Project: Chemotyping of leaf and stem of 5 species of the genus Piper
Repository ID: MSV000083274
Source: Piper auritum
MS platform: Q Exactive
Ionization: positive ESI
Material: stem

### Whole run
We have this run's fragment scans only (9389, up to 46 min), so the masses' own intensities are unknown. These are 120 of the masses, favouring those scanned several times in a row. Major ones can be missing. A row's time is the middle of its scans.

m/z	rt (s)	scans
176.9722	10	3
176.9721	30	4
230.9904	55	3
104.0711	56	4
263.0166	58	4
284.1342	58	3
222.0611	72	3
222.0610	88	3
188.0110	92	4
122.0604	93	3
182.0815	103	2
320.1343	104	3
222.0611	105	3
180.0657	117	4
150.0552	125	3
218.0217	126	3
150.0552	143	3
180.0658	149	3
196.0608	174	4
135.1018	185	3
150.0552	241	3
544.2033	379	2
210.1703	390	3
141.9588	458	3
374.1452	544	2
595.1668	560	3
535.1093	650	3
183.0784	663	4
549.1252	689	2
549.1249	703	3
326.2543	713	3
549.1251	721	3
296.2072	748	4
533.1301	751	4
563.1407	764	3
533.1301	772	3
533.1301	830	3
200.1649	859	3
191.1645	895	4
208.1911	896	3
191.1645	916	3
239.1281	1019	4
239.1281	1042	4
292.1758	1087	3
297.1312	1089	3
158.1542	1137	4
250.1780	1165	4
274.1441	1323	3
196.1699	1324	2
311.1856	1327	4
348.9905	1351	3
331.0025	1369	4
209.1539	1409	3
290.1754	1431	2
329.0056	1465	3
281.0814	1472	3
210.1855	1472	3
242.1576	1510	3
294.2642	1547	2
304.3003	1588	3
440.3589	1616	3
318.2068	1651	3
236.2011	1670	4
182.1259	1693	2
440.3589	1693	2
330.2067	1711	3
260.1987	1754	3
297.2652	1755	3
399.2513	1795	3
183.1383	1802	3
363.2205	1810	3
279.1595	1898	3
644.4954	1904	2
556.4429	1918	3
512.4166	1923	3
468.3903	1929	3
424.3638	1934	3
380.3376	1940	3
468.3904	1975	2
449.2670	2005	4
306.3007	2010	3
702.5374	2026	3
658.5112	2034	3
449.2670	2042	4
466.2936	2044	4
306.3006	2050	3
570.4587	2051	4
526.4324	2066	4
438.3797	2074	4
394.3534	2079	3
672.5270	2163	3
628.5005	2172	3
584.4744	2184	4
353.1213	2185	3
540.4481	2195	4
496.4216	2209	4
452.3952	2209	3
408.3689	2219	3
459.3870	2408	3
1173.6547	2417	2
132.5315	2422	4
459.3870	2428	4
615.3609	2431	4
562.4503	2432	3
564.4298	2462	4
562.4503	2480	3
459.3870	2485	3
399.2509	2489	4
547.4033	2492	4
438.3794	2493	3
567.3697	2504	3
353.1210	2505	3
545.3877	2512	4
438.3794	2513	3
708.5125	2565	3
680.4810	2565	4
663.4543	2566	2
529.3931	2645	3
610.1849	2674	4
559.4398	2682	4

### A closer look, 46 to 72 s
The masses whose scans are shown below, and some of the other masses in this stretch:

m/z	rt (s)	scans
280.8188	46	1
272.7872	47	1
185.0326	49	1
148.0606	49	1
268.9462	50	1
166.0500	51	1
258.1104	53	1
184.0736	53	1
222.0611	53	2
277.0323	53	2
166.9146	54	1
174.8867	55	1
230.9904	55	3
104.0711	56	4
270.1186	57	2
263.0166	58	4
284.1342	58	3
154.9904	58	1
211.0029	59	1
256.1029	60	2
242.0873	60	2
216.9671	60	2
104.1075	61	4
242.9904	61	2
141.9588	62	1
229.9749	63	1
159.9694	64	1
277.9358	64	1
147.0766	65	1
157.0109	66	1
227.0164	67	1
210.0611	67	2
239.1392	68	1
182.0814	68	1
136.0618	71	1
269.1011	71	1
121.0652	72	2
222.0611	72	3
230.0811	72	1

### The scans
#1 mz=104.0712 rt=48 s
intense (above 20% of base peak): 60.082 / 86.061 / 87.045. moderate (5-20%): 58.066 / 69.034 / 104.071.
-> [M+H]+ of C4H9NO2; best candidate, uncertain: gamma-Aminobutyric acid, NCCCC(=O)O. Estimated probability 0.58.
Peak formulas, by exact mass: 58.066 C3H8N+ (loss of CH2O2); 60.082 C3H10N+ (loss of CO2); 69.034 C4H5O+ (loss of H2O + NH3); 86.061 C4H8NO+ (loss of H2O); 87.045 C4H7O2+ (loss of NH3); 104.071 C4H10NO2+ (precursor)
Candidates for C4H9NO2 [M+H]+, with the chance of each: gamma-Aminobutyric acid, NCCCC(=O)O: 0.58; 3-Aminobutanoic acid, CC(N)CC(=O)O: 0.04; none of these: 0.38

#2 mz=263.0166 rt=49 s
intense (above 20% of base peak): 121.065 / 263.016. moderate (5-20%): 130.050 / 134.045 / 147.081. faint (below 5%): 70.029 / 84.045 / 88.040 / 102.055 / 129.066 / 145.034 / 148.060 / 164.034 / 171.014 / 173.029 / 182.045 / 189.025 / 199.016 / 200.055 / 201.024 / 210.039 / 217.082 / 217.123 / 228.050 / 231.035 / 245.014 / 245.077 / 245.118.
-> Small ions: 130.050 C5H8NO3+, 102.055 C4H8NO2+, 88.040 C3H6NO2+, 84.045 C4H6NO+. Possible markers: 84.045 (glutamate or glutamine fragment). No formula scored well. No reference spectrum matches.

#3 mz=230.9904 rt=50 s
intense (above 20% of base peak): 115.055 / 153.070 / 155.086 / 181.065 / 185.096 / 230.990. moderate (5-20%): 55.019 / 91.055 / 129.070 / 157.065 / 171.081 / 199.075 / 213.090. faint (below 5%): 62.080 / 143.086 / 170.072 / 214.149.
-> No formula scored well. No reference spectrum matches.

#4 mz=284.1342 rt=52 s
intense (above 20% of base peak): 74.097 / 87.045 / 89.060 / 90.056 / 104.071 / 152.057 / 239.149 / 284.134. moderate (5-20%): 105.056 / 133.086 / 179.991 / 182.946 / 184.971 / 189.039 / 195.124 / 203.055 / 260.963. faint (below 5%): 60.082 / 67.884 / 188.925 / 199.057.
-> Losses from the precursor: C6H12O6 to 104.071. Small ions: 133.086 C6H13O3+, 104.071 C4H10NO2+, 89.060 C4H9O2+. Possible markers: 133.086 (polyethylene glycol unit), 89.060 (polyethylene glycol unit). No formula scored well. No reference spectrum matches.

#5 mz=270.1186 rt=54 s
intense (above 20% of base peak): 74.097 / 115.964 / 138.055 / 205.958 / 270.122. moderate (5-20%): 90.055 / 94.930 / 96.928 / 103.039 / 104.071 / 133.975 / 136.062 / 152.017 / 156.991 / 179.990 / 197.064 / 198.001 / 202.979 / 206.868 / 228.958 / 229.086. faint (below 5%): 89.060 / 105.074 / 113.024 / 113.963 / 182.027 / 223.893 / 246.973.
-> Small ions: 136.062 C5H6N5+, 103.039 C4H7O3+, 90.055 C3H8NO2+. Possible markers: 136.062 (protonated adenine). No formula scored well. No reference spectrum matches.

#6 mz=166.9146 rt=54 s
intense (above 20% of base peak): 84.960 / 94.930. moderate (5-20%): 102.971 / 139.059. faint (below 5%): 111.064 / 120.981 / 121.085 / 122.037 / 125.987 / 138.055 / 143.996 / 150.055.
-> Reads as inorganic or metal-containing ion. Estimated probability 0.80.

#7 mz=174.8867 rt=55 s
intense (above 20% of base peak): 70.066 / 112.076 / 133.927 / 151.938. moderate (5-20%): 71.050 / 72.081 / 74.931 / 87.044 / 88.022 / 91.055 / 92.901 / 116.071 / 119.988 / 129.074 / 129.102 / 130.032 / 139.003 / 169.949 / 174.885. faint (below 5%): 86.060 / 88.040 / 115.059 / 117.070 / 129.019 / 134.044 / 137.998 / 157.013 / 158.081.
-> No formula scored well. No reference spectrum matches.

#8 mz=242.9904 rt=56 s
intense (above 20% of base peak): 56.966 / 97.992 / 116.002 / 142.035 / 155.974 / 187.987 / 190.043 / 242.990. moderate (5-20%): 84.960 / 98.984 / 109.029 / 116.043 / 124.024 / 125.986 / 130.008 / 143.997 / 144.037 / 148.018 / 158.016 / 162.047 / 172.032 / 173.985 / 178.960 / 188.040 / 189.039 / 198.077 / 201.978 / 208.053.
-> Best ion formula, uncertain: C7H8KO7+. Another ion of the same compound would help confirm this. Much of the strong signal is not assigned to this ion.

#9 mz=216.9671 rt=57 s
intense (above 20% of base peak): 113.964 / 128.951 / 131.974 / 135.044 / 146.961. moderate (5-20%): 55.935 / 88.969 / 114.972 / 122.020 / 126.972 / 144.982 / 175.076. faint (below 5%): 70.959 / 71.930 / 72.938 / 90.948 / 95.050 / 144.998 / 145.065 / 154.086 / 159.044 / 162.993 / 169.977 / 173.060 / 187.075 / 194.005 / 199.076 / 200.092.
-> Reads as inorganic or metal-containing ion. Estimated probability 0.80.

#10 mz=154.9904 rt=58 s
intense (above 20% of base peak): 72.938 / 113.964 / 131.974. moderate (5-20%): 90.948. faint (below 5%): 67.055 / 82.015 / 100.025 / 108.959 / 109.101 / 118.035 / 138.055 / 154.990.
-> Reads as inorganic or metal-containing ion. Estimated probability 0.80.

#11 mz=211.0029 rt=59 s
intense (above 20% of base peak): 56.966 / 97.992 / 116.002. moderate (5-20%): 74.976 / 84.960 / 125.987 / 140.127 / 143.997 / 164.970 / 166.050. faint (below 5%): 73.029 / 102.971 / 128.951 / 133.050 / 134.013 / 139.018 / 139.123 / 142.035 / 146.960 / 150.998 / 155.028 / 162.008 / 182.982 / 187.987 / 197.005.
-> Probably not a sample metabolite as such: calcium adduct ion, CaC6H7N2O4+. Estimated probability 0.51.

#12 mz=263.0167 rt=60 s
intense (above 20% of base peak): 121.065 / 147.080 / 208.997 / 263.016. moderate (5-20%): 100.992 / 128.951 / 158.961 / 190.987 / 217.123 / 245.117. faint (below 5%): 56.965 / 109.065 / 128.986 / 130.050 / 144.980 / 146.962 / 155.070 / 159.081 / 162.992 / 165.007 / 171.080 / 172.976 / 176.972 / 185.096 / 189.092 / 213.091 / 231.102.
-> Best ion formula, uncertain: C7H12KO8+. Another ion of the same compound would help confirm this. Much of the strong signal is not assigned to this ion.

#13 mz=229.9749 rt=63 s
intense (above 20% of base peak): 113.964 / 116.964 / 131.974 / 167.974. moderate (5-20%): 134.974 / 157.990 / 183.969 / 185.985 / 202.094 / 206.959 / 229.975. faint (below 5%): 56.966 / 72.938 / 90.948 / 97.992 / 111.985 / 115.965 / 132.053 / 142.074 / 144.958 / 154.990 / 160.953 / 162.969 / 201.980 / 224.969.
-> Reads as inorganic or metal-containing ion. Estimated probability 0.80.

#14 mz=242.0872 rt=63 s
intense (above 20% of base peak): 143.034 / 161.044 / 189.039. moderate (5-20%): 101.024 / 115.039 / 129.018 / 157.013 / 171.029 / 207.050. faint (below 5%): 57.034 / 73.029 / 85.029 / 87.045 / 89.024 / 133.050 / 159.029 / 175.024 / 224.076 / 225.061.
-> Ion C7H16NO8+, likely [M+NH4]+ of C7H12O8; structure open. Estimated probability 1.00.
Peak formulas, by exact mass: 89.024 C3H5O3+ (loss of C4H11NO5); 101.024 C4H5O3+; 115.039 C5H7O3+; 129.018 C5H5O4+; 133.050 C5H9O4+ (loss of C2H7NO4); 143.034 C6H7O4+; 157.013 C6H5O5+; 161.044 C6H9O5+; 171.029 C7H7O5+; 189.039 C7H9O6+ (loss of 2 H2O + NH3); 207.050 C7H11O7+ (loss of H2O + NH3)
Candidates for C7H12O8 [M+NH4]+, with the chance of each: 2,3,5-trihydroxy-4-methoxyhexanedioic acid, COC(C(O)C(=O)O)C(O)C(O)C(=O)O: 0.07; 3,4,5,6-tetrahydroxy-4-methoxyoxane-2-carboxylic acid, COC1(O)C(O)C(O)OC(C(=O)O)C1O: 0.04; 3,4,5,6-tetrahydroxy-3-methoxyoxane-2-carboxylic acid, COC1(O)C(C(=O)O)OC(O)C(O)C1O: 0.04; 2,3,4-trihydroxy-5-methoxyhexanedioic acid, COC(C(=O)O)C(O)C(O)C(O)C(=O)O (in silico): 0.03; none of these: 0.82

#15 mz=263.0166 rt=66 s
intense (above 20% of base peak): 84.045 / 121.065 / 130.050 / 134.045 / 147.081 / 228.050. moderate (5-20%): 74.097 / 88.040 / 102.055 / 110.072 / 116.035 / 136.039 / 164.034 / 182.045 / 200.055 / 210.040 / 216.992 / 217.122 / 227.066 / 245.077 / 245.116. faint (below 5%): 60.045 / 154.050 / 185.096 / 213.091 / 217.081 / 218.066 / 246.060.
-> Appears at about the same time as scan 14, and the two masses fit one molecule, C7H12O8, as [M+NH4]+ there and [M+K]+ here. The ion is then C7H12KO8+.

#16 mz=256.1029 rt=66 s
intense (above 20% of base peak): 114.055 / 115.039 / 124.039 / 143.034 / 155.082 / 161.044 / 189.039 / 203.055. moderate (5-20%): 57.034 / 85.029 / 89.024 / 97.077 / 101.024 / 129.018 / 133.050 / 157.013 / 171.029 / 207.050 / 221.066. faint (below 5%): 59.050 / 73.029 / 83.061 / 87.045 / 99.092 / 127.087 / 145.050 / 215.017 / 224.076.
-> Composition C8H18NO8+; not identified further. Estimated probability 1.00.
Peak formulas, by exact mass: 57.034 C3H5O+ (loss of C5H13NO7); 85.029 C4H5O2+; 89.024 C3H5O3+ (loss of C5H13NO5); 101.024 C4H5O3+; 115.039 C5H7O3+; 129.018 C5H5O4+; 133.050 C5H9O4+ (loss of C3H9NO4); 143.034 C6H7O4+; 157.013 C6H5O5+; 161.044 C6H9O5+; 171.029 C7H7O5+; 189.039 C7H9O6+; 203.055 C8H11O6+ (loss of 2 H2O + NH3); 207.050 C7H11O7+; 221.066 C8H13O7+ (loss of H2O + NH3)

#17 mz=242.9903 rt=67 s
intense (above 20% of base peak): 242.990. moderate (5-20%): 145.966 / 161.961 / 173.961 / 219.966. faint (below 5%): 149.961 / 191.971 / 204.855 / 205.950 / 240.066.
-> Composition C7H8KO7+; not identified further. Another ion of the same compound would help confirm this.

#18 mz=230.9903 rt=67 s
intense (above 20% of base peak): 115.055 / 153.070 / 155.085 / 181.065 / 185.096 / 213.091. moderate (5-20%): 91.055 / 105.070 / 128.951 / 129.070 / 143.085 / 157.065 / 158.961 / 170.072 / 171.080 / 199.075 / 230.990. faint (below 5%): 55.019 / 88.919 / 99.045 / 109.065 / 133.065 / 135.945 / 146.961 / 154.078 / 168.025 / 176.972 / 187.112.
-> Composition C6H8KO7+; not identified further. Another ion of the same compound would help confirm this. Much of the strong signal is not assigned to this ion.

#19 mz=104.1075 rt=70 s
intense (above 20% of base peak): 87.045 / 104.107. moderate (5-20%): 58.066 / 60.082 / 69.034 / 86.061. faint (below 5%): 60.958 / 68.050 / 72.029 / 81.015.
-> Composition C5H14NO+; not identified further.

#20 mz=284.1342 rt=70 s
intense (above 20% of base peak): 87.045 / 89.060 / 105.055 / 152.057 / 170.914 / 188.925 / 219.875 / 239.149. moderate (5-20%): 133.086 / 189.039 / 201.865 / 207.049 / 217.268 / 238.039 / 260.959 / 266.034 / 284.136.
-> Composition C10H22NO8+; not identified further. This scan alone may not settle the call. Much of the strong signal is not assigned to this ion.

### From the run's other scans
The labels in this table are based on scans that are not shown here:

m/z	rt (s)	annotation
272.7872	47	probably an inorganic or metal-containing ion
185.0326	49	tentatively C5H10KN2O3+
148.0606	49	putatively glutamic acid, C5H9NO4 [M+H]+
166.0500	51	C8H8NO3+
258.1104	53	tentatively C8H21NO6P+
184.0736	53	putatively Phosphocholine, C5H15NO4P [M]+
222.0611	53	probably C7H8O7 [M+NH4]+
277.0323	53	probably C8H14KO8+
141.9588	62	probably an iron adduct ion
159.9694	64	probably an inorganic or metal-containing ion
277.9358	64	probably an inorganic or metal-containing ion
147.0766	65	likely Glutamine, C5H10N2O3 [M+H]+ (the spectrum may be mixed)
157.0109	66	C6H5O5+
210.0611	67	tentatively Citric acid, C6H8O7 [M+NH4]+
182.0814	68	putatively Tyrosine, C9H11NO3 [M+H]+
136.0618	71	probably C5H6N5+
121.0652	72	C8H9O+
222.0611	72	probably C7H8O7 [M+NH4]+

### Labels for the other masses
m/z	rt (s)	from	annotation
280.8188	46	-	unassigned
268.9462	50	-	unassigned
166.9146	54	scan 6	probably an inorganic or metal-containing ion
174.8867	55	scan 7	unassigned
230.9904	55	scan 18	probably C6H8KO7+ (the spectrum may be mixed)
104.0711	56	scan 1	tentatively gamma-Aminobutyric acid, C4H9NO2 [M+H]+
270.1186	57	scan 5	unassigned
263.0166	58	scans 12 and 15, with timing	probably [M+K]+ of the molecule that gives 242.0873 (C7H12O8)
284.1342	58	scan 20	probably C10H22NO8+ (the spectrum may be mixed)
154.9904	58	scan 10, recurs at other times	probably an inorganic or metal-containing ion (perhaps background, or a peak's tail)
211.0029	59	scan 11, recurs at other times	probably a calcium adduct ion (perhaps background, or a peak's tail)
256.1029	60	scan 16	C8H18NO8+
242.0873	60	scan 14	probably C7H12O8 [M+NH4]+
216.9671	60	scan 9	probably an inorganic or metal-containing ion
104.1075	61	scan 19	probably C5H14NO+
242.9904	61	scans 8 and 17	tentatively C7H8KO7+ (the spectrum may be mixed)
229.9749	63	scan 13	probably an inorganic or metal-containing ion
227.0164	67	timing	probably [M+Na]+ of the molecule that gives 222.0611 (C7H8O7)
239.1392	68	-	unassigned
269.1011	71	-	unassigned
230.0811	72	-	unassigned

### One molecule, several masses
- At 60 s, 2 masses probably come from one molecule, C7H12O8: 242.0873 [M+NH4]+ and 263.0166 [M+K]+.
- At 72 s, 2 masses probably come from one molecule, C7H8O7: 222.0611 [M+NH4]+ and 227.0164 [M+Na]+.